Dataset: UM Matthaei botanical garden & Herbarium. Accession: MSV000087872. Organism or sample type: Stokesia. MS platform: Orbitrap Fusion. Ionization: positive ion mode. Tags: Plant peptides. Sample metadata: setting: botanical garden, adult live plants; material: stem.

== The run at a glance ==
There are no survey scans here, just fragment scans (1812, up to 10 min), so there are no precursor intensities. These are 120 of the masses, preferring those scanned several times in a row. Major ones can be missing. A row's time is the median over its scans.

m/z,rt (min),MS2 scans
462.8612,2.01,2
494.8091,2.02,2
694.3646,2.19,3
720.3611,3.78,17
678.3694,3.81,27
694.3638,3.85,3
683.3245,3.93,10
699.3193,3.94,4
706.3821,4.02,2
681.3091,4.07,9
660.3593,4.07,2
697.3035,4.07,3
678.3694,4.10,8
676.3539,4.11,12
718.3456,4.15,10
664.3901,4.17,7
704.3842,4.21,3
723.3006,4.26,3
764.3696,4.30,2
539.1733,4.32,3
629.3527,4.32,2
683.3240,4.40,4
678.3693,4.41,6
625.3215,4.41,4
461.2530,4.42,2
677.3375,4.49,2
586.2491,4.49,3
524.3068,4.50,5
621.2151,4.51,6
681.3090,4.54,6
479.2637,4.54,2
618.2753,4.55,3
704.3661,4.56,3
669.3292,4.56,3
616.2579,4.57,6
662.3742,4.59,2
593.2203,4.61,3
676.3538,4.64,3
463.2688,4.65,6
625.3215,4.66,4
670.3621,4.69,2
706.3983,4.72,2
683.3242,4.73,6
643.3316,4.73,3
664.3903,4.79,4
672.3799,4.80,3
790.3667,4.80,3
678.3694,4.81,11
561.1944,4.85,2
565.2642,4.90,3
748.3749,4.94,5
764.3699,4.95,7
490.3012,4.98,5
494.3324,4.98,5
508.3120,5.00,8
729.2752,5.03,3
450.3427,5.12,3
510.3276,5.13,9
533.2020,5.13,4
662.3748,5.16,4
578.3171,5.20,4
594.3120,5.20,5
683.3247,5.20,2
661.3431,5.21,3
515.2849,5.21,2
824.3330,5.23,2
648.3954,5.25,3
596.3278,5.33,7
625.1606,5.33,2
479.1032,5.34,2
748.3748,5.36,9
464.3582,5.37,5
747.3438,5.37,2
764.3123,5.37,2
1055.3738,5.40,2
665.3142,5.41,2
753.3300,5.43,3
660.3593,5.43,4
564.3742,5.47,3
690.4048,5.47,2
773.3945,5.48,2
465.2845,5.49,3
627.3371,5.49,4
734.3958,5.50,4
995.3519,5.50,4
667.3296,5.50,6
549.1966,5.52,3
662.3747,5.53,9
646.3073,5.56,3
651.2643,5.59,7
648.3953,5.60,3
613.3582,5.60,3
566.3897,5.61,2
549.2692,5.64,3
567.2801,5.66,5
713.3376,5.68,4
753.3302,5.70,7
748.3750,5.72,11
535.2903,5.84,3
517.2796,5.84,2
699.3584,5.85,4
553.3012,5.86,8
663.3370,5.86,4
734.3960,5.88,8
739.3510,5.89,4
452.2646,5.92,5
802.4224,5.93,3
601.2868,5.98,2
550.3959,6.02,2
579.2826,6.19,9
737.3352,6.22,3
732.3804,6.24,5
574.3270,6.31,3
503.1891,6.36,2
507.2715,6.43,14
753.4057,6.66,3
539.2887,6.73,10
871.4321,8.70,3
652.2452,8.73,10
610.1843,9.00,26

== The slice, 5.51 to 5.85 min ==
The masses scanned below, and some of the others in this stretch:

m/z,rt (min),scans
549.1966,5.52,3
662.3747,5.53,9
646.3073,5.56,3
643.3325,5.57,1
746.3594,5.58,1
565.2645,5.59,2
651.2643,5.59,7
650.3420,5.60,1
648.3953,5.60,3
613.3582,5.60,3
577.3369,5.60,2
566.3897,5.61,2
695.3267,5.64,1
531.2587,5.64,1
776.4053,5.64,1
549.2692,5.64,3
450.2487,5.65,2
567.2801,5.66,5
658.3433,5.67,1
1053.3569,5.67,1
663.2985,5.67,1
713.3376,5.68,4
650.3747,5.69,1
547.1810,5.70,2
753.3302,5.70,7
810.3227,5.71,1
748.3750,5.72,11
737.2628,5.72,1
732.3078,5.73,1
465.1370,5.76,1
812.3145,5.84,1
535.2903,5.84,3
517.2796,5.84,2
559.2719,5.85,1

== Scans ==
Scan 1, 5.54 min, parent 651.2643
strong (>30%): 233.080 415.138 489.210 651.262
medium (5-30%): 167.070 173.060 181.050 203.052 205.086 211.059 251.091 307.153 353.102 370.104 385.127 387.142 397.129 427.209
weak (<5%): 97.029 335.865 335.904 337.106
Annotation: Best ion formula, uncertain: C30H44NaO14+. This scan alone may not settle the call. Estimated probability 0.80.
Annotated peaks: m/z 167.070 C9H11O3+; m/z 173.060 C11H9O2+; m/z 181.050 C9H9O4+; m/z 203.052 C6H12NaO6+; m/z 205.086 C12H13O3+; m/z 211.059 C10H11O5+; m/z 233.080 C13H13O4+; m/z 251.091 C13H15O5+; m/z 353.102 C20H17O6+; m/z 385.127 C19H22NaO7+; m/z 387.142 C19H24NaO7+; m/z 415.138 C20H24NaO8+; m/z 427.209 C23H32NaO6+; m/z 489.210 C24H34NaO9+; m/z 651.262 C30H44NaO14+ precursor

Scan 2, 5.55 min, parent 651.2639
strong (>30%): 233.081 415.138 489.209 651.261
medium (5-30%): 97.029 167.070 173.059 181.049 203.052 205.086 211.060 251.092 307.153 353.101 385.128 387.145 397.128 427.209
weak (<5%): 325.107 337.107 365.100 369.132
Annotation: Best ion formula, uncertain: C30H44NaO14+. This scan alone may not settle the call. Estimated probability 0.81.
Annotated peaks: m/z 97.029 C5H5O2+; m/z 167.070 C9H11O3+; m/z 173.059 C11H9O2+; m/z 181.049 C9H9O4+; m/z 203.052 C6H12NaO6+; m/z 205.086 C12H13O3+; m/z 211.060 C10H11O5+; m/z 233.081 C13H13O4+; m/z 251.092 C13H15O5+; m/z 337.107 C20H17O5+; m/z 369.132 C19H22NaO6+; m/z 385.128 C19H22NaO7+; m/z 387.145 C21H23O7+; m/z 397.128 C20H22NaO7+; m/z 415.138 C20H24NaO8+; m/z 427.209 C23H32NaO6+; m/z 489.209 C24H34NaO9+; m/z 651.261 C30H44NaO14+ precursor

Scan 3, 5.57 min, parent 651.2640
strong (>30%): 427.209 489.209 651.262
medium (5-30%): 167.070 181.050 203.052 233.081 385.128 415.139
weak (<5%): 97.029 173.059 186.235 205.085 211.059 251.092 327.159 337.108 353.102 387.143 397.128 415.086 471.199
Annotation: Best ion formula, uncertain: C30H44NaO14+. This scan alone may not settle the call. Estimated probability 0.83.
Annotated peaks: m/z 167.070 C9H11O3+; m/z 181.050 C9H9O4+; m/z 203.052 C6H12NaO6+; m/z 233.081 C13H13O4+; m/z 385.128 C19H22NaO7+; m/z 415.139 C20H24NaO8+; m/z 427.209 C23H32NaO6+; m/z 471.199 C24H32NaO8+; m/z 489.209 C24H34NaO9+; m/z 651.262 C30H44NaO14+ precursor

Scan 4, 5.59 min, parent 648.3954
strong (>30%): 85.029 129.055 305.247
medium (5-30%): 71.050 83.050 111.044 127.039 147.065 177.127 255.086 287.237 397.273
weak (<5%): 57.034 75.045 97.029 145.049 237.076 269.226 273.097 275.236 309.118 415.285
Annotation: [M+NH4]+ of C32H54O12; a weak lead is CC1OC(OC2C(OCC3(C)CCCC4(C)C3CCC35CC(CCC34)C(O)(CO)C5)OC(CO)C(O)C2O)C(O)C(O)C1O or something close to it. Estimated probability 0.51.
Annotated peaks: m/z 71.050 C4H7O+; m/z 83.050 C5H7O+; m/z 85.029 C4H5O2+; m/z 111.044 C6H7O2+; m/z 127.039 C6H7O3+; m/z 129.055 C6H9O3+; m/z 147.065 C6H11O4+; m/z 177.127 C12H17O+; m/z 255.086 C12H15O6+; m/z 273.097 C12H17O7+; m/z 287.237 C20H31O+; m/z 305.247 C20H33O2+
Possible structures for C32H54O12 [M+NH4]+ (probability): CC1OC(OC2C(OCC3(C)CCCC4(C)C3CCC35CC(CCC34)C(O)(CO)C5)OC(CO)C(O)C2O)C(O)C(O)C1O: 22%; something else: 78%

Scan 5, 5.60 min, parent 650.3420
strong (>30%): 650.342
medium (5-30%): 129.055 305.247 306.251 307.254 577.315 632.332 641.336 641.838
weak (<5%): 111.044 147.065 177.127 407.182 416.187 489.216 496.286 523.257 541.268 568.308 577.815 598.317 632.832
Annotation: Best ion formula, uncertain: C31H48N5O10+. This scan alone may not settle the call. Estimated probability 0.69.
Annotated peaks: m/z 111.044 C6H7O2+; m/z 129.055 C6H9O3+; m/z 147.065 C6H11O4+; m/z 177.127 C12H17O+; m/z 305.247 C20H33O2+; m/z 306.251 C13H32N5O3+; m/z 407.182 C20H27N2O7+; m/z 489.216 C29H31NO6+•; m/z 496.286 C21H42N3O10+; m/z 523.257 C28H35N4O6+; m/z 541.268 C28H37N4O7+; m/z 568.308 C27H44N4O9+•; m/z 577.315 C30H45N2O9+ loss of CH3N3O; m/z 632.332 C31H46N5O9+ loss of H2O; m/z 650.342 C31H48N5O10+ precursor

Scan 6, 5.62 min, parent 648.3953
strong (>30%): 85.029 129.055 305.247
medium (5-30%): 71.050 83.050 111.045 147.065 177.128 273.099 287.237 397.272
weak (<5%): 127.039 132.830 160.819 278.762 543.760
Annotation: [M+NH4]+ of C32H54O12; a weak lead is CC1OC(OC2C(OCC3(C)CCCC4(C)C3CCC35CC(CCC34)C(O)(CO)C5)OC(CO)C(O)C2O)C(O)C(O)C1O or something close to it. Estimated probability 0.50. Likely class: Prenol lipids.
Annotated peaks: m/z 71.050 C4H7O+; m/z 83.050 C5H7O+; m/z 85.029 C4H5O2+; m/z 111.045 C6H7O2+; m/z 127.039 C6H7O3+; m/z 129.055 C6H9O3+; m/z 147.065 C6H11O4+; m/z 177.128 C12H17O+; m/z 273.099 C12H17O7+; m/z 287.237 C20H31O+; m/z 305.247 C20H33O2+
Possible structures for C32H54O12 [M+NH4]+ (probability): CC1OC(OC2C(OCC3(C)CCCC4(C)C3CCC35CC(CCC34)C(O)(CO)C5)OC(CO)C(O)C2O)C(O)C(O)C1O: 22%; something else: 78%

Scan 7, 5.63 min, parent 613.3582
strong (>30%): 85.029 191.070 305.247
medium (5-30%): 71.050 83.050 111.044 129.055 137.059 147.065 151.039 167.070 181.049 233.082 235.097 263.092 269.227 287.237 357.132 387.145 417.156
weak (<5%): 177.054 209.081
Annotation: Appears at about the same time as scan 4, and together they fit one molecule, C32H54O12, as [M+NH4]+ there and [M+H-H2O]+ here. That would make the ion C32H53O11+.
Annotated peaks: m/z 71.050 C4H7O+; m/z 83.050 C5H7O+; m/z 85.029 C4H5O2+; m/z 111.044 C6H7O2+; m/z 129.055 C6H9O3+; m/z 137.059 C8H9O2+; m/z 147.065 C6H11O4+; m/z 151.039 C8H7O3+; m/z 167.070 C9H11O3+; m/z 177.054 C10H9O3+; m/z 181.049 C9H9O4+; m/z 191.070 C11H11O3+; m/z 209.081 C11H13O4+; m/z 233.082 C13H13O4+; m/z 235.097 C13H15O4+; m/z 263.092 C14H15O5+; m/z 269.227 C20H29+; m/z 287.237 C20H31O+; m/z 305.247 C20H33O2+

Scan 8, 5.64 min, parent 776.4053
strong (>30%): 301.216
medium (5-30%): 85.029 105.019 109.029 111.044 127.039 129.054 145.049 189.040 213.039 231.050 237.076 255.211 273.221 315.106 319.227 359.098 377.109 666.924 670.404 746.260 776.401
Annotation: Best ion formula, uncertain: C37H62NO16+. Estimated probability 0.81.
Annotated peaks: m/z 85.029 C4H5O2+; m/z 105.019 C3H5O4+; m/z 109.029 C6H5O2+; m/z 111.044 C6H7O2+; m/z 127.039 C6H7O3+; m/z 129.054 C6H9O3+; m/z 145.049 C6H9O4+; m/z 189.040 C7H9O6+; m/z 213.039 C9H9O6+; m/z 231.050 C9H11O7+; m/z 237.076 C12H13O5+; m/z 255.211 C19H27+; m/z 273.221 C19H29O+; m/z 301.216 C20H29O2+; m/z 319.227 C20H31O3+; m/z 359.098 C15H19O10+; m/z 377.109 C15H21O11+; m/z 776.401 C37H62NO16+ precursor

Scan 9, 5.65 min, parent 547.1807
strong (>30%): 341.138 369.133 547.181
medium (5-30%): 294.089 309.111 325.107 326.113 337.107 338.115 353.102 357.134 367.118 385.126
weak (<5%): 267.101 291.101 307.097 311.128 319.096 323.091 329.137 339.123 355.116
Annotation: Best ion formula, uncertain: C27H31O12+. Estimated probability 0.78.
Annotated peaks: m/z 267.101 C17H15O3+; m/z 291.101 C19H15O3+; m/z 294.089 C18H14O4+•; m/z 307.097 C19H15O4+; m/z 309.111 C19H17O4+; m/z 311.128 C19H19O4+; m/z 319.096 C20H15O4+; m/z 323.091 C19H15O5+; m/z 325.107 C19H17O5+; m/z 337.107 C20H17O5+; m/z 338.115 C20H18O5+•; m/z 339.123 C20H19O5+; m/z 341.138 C20H21O5+; m/z 353.102 C20H17O6+; m/z 355.116 C20H19O6+; m/z 357.134 C20H21O6+; m/z 367.118 C21H19O6+; m/z 369.133 C21H21O6+; m/z 547.181 C27H31O12+ precursor

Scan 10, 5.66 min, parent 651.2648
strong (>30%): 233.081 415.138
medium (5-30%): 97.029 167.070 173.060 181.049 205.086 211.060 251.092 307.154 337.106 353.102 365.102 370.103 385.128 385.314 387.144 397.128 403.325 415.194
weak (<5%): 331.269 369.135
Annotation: Best ion formula, uncertain: C30H44NaO14+. This scan alone may not settle the call. Estimated probability 0.79.
Annotated peaks: m/z 97.029 C5H5O2+; m/z 167.070 C9H11O3+; m/z 173.060 C11H9O2+; m/z 181.049 C9H9O4+; m/z 205.086 C12H13O3+; m/z 211.060 C10H11O5+; m/z 233.081 C13H13O4+; m/z 251.092 C13H15O5+; m/z 307.154 C17H23O5+; m/z 353.102 C20H17O6+; m/z 369.135 C12H26NaO11+; m/z 385.128 C19H22NaO7+; m/z 397.128 C20H22NaO7+; m/z 415.138 C20H24NaO8+; m/z 415.194 C18H32NaO9+

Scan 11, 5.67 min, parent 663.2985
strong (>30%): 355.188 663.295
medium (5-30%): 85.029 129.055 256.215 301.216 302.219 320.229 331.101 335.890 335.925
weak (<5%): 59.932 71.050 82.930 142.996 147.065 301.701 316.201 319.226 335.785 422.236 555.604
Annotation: Fragments with one fitting formula: 129.055 C6H9O3+, 85.029 C4H5O2+. Formula: undetermined. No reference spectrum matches.

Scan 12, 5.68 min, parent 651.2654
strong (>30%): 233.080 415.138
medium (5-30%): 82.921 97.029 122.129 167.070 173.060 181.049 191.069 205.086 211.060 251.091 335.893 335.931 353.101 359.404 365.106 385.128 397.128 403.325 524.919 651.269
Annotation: Best ion formula, uncertain: C30H44NaO14+. This scan alone may not settle the call. Estimated probability 0.76.
Annotated peaks: m/z 97.029 C5H5O2+; m/z 167.070 C9H11O3+; m/z 173.060 C11H9O2+; m/z 181.049 C9H9O4+; m/z 191.069 C9H12NaO3+; m/z 205.086 C12H13O3+; m/z 211.060 C10H11O5+; m/z 233.080 C13H13O4+; m/z 251.091 C13H15O5+; m/z 365.106 C12H22NaO11+; m/z 415.138 C20H24NaO8+; m/z 651.269 C30H44NaO14+ precursor

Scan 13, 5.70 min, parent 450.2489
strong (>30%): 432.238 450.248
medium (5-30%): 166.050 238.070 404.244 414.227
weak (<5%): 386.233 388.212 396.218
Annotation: The ion is C24H36NO7+. Estimated probability 0.99.
Annotated peaks: m/z 166.050 C8H8NO3+; m/z 238.070 C11H12NO5+; m/z 404.244 C23H34NO5+ loss of CH2O2; m/z 414.227 C24H32NO5+ loss of 2 H2O; m/z 432.238 C24H34NO6+ loss of H2O; m/z 450.248 C24H36NO7+ precursor

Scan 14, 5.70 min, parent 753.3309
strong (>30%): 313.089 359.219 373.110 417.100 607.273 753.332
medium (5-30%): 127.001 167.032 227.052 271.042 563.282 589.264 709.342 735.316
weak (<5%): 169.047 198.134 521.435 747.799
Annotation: Ion C35H54NaO16+, likely [M+Na]+ of C35H54O16; structure open. Estimated probability 0.93.
Annotated peaks: m/z 127.001 C3H4NaO4+; m/z 167.032 C6H8NaO4+; m/z 169.047 C6H10NaO4+; m/z 227.052 C8H12NaO6+; m/z 271.042 C9H12NaO8+; m/z 313.089 C12H18NaO8+; m/z 359.219 C20H32NaO4+; m/z 373.110 C14H22NaO10+; m/z 417.100 C15H22NaO12+; m/z 563.282 C28H44NaO10+; m/z 589.264 C29H42NaO11+; m/z 607.273 C29H44NaO12+; m/z 709.342 C34H54NaO14+ loss of CO2; m/z 753.332 C35H54NaO16+ precursor

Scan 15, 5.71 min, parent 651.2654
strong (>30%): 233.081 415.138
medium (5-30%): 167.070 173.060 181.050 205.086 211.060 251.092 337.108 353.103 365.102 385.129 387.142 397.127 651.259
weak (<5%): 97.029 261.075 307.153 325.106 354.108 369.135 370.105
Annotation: Best ion formula, uncertain: C30H44NaO14+. This scan alone may not settle the call. Estimated probability 0.76.
Annotated peaks: m/z 97.029 C5H5O2+; m/z 167.070 C9H11O3+; m/z 173.060 C11H9O2+; m/z 181.050 C9H9O4+; m/z 205.086 C12H13O3+; m/z 211.060 C10H11O5+; m/z 233.081 C13H13O4+; m/z 251.092 C13H15O5+; m/z 337.108 C20H17O5+; m/z 353.103 C20H17O6+; m/z 387.142 C19H24NaO7+; m/z 397.127 C20H22NaO7+; m/z 415.138 C20H24NaO8+; m/z 651.259 C30H44NaO14+ precursor

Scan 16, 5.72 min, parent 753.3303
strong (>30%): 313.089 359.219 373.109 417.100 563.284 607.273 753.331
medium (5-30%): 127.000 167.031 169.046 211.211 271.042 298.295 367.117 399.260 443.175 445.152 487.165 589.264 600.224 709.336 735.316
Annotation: Ion C35H54NaO16+, likely [M+Na]+ of C35H54O16; structure open. Estimated probability 0.91.
Annotated peaks: m/z 127.000 C3H4NaO4+; m/z 167.031 C6H8NaO4+; m/z 169.046 C6H10NaO4+; m/z 271.042 C9H12NaO8+; m/z 313.089 C12H18NaO8+; m/z 359.219 C20H32NaO4+; m/z 373.109 C14H22NaO10+; m/z 399.260 C18H39O9+; m/z 417.100 C15H22NaO12+; m/z 445.152 C14H30NaO14+; m/z 589.264 C29H42NaO11+; m/z 607.273 C29H44NaO12+; m/z 753.331 C35H54NaO16+ precursor

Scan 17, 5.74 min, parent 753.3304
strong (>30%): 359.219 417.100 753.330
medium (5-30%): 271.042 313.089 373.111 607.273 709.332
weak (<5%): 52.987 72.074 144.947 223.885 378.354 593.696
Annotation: Ion C35H54NaO16+, likely [M+Na]+ of C35H54O16; structure open. Estimated probability 0.94.
Annotated peaks: m/z 271.042 C9H12NaO8+; m/z 313.089 C12H18NaO8+; m/z 359.219 C20H32NaO4+; m/z 373.111 C14H22NaO10+; m/z 417.100 C15H22NaO12+; m/z 607.273 C29H44NaO12+; m/z 753.330 C35H54NaO16+ precursor

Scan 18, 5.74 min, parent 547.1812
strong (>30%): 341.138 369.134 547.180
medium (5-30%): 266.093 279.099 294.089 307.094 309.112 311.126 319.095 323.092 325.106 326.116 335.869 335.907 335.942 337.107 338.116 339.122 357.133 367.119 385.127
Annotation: Best ion formula, uncertain: C27H31O12+. Estimated probability 0.78.
Annotated peaks: m/z 294.089 C18H14O4+•; m/z 309.112 C19H17O4+; m/z 319.095 C20H15O4+; m/z 323.092 C19H15O5+; m/z 325.106 C19H17O5+; m/z 326.116 C19H18O5+•; m/z 337.107 C20H17O5+; m/z 339.122 C20H19O5+; m/z 341.138 C20H21O5+; m/z 357.133 C20H21O6+; m/z 367.119 C21H19O6+; m/z 369.134 C21H21O6+; m/z 385.127 C21H21O7+; m/z 547.180 C27H31O12+ precursor

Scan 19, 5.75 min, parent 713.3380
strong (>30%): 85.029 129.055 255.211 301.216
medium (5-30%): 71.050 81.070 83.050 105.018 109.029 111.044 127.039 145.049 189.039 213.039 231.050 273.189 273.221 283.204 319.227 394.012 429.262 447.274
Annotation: Ion C35H53O15+, likely [M+H]+ of C35H52O15; structure open. Estimated probability 0.91.
Annotated peaks: m/z 71.050 C4H7O+; m/z 81.070 C6H9+; m/z 83.050 C5H7O+; m/z 85.029 C4H5O2+; m/z 105.018 C3H5O4+; m/z 109.029 C6H5O2+; m/z 111.044 C6H7O2+; m/z 127.039 C6H7O3+; m/z 129.055 C6H9O3+; m/z 145.049 C6H9O4+; m/z 189.039 C7H9O6+; m/z 213.039 C9H9O6+; m/z 231.050 C9H11O7+; m/z 255.211 C19H27+; m/z 273.221 C19H29O+; m/z 301.216 C20H29O2+; m/z 319.227 C20H31O3+; m/z 429.262 C26H37O5+; m/z 447.274 C26H39O6+

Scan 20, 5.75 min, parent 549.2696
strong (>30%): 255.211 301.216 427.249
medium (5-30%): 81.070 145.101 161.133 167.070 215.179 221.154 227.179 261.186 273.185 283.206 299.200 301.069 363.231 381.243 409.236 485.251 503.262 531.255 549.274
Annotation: The ion is C29H41O10+. Estimated probability 1.00.
Annotated peaks: m/z 81.070 C6H9+; m/z 145.101 C11H13+; m/z 161.133 C12H17+; m/z 167.070 C9H11O3+; m/z 215.179 C16H23+; m/z 221.154 C14H21O2+; m/z 227.179 C17H23+; m/z 255.211 C19H27+; m/z 261.186 C17H25O2+; m/z 273.185 C18H25O2+; m/z 283.206 C20H27O+; m/z 299.200 C20H27O2+; m/z 301.069 C16H13O6+; m/z 301.216 C20H29O2+; m/z 363.231 C25H31O2+; m/z 381.243 C25H33O3+; m/z 409.236 C26H33O4+; m/z 427.249 C26H35O5+; m/z 485.251 C28H37O7+ loss of CH2O2 + H2O; m/z 503.262 C28H39O8+ loss of CH2O2; m/z 549.274 C29H41O10+ precursor

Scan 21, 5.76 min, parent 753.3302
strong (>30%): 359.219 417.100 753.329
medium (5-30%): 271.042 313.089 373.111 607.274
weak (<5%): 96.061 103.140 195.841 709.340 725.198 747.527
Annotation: Ion C35H54NaO16+, likely [M+Na]+ of C35H54O16; structure open. Estimated probability 0.95. Likely class: Prenol lipids.
Annotated peaks: m/z 271.042 C9H12NaO8+; m/z 313.089 C12H18NaO8+; m/z 359.219 C20H32NaO4+; m/z 373.111 C14H22NaO10+; m/z 417.100 C15H22NaO12+; m/z 607.274 C29H44NaO12+; m/z 709.340 C34H54NaO14+ loss of CO2; m/z 753.329 C35H54NaO16+ precursor

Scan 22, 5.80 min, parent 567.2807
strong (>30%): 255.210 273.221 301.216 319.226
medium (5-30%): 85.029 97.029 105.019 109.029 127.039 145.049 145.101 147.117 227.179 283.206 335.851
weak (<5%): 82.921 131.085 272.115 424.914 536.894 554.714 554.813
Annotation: The ion is C29H43O11+. Estimated probability 0.99.
Annotated peaks: m/z 85.029 C4H5O2+; m/z 97.029 C5H5O2+; m/z 105.019 C3H5O4+; m/z 109.029 C6H5O2+; m/z 127.039 C6H7O3+; m/z 145.049 C6H9O4+; m/z 145.101 C11H13+; m/z 147.117 C11H15+; m/z 227.179 C17H23+; m/z 255.210 C19H27+; m/z 273.221 C19H29O+; m/z 283.206 C20H27O+; m/z 301.216 C20H29O2+; m/z 319.226 C20H31O3+

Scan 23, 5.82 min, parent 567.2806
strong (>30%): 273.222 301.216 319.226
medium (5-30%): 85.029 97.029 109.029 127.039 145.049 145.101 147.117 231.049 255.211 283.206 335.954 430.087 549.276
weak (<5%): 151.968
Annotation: The ion is C29H43O11+. Estimated probability 0.99.
Annotated peaks: m/z 85.029 C4H5O2+; m/z 97.029 C5H5O2+; m/z 109.029 C6H5O2+; m/z 127.039 C6H7O3+; m/z 145.049 C6H9O4+; m/z 145.101 C11H13+; m/z 147.117 C11H15+; m/z 231.049 C9H11O7+; m/z 255.211 C19H27+; m/z 273.222 C19H29O+; m/z 283.206 C20H27O+; m/z 301.216 C20H29O2+; m/z 319.226 C20H31O3+

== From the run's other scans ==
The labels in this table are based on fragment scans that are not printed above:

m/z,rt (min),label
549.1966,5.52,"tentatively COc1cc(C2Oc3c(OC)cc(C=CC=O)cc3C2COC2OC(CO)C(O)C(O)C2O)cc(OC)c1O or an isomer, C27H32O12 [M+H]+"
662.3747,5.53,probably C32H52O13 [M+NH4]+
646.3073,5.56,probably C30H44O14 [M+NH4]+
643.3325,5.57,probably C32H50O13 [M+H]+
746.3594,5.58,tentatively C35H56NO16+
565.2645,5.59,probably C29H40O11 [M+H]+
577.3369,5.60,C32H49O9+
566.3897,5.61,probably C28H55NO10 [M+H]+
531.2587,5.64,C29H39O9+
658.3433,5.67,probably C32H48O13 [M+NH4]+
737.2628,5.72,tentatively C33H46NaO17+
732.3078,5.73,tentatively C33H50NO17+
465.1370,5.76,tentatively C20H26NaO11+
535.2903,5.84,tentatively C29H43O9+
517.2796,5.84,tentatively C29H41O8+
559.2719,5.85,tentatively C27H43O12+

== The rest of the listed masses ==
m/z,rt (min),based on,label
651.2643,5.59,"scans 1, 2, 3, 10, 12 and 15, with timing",probably [M+Na]+ of the molecule that gives 646.3073 (C30H44O14)
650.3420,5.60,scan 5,tentatively C31H48N5O10+
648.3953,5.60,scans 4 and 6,"tentatively CC1OC(OC2C(OCC3(C)CCCC4(C)C3CCC35CC(CCC34)C(O)(CO)C5)OC(CO)C(O)C2O)C(O)C(O)C1O or an isomer, C32H54O12 [M+NH4]+"
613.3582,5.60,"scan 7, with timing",probably [M+H-H2O]+ of the molecule that gives 648.3953 (C32H54O12)
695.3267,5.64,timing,probably [M+H-H2O]+ of the molecule that gives 713.3376 (C35H52O15)
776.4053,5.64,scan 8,tentatively C37H62NO16+
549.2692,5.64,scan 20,C29H41O10+
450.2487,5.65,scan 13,C24H36NO7+
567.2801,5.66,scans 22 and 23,C29H43O11+
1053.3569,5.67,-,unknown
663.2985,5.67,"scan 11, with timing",probably [M+Na]+ of the molecule that gives 658.3433 (C32H48O13)
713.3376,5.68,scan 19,probably C35H52O15 [M+H]+
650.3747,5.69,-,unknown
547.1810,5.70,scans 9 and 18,tentatively C27H31O12+
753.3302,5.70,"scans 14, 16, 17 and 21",probably C35H54O16 [M+Na]+
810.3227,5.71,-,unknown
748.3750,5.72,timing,probably [M+NH4]+ of the molecule that gives 753.3302 (C35H54O16)
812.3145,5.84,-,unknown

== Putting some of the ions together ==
- At 5.56 min, 2 masses probably come from one molecule, C30H44O14: 646.3073 [M+NH4]+ and 651.2643 [M+Na]+.
- At 5.60 min, 2 masses probably come from one molecule, tentatively CC1OC(OC2C(OCC3(C)CCCC4(C)C3CCC35CC(CCC34)C(O)(CO)C5)OC(CO)C(O)C2O)C(O)C(O)C1O or an isomer (C32H54O12): 648.3953 [M+NH4]+ and 613.3582 [M+H-H2O]+.
- At 5.67 min, 2 masses probably come from one molecule, C32H48O13: 658.3433 [M+NH4]+ and 663.2985 [M+Na]+.
- At 5.68 min, 2 masses probably come from one molecule, C35H52O15: 713.3376 [M+H]+ and 695.3267 [M+H-H2O]+.
- At 5.70 min, 2 masses probably come from one molecule, C35H54O16: 753.3302 [M+Na]+ and 748.3750 [M+NH4]+.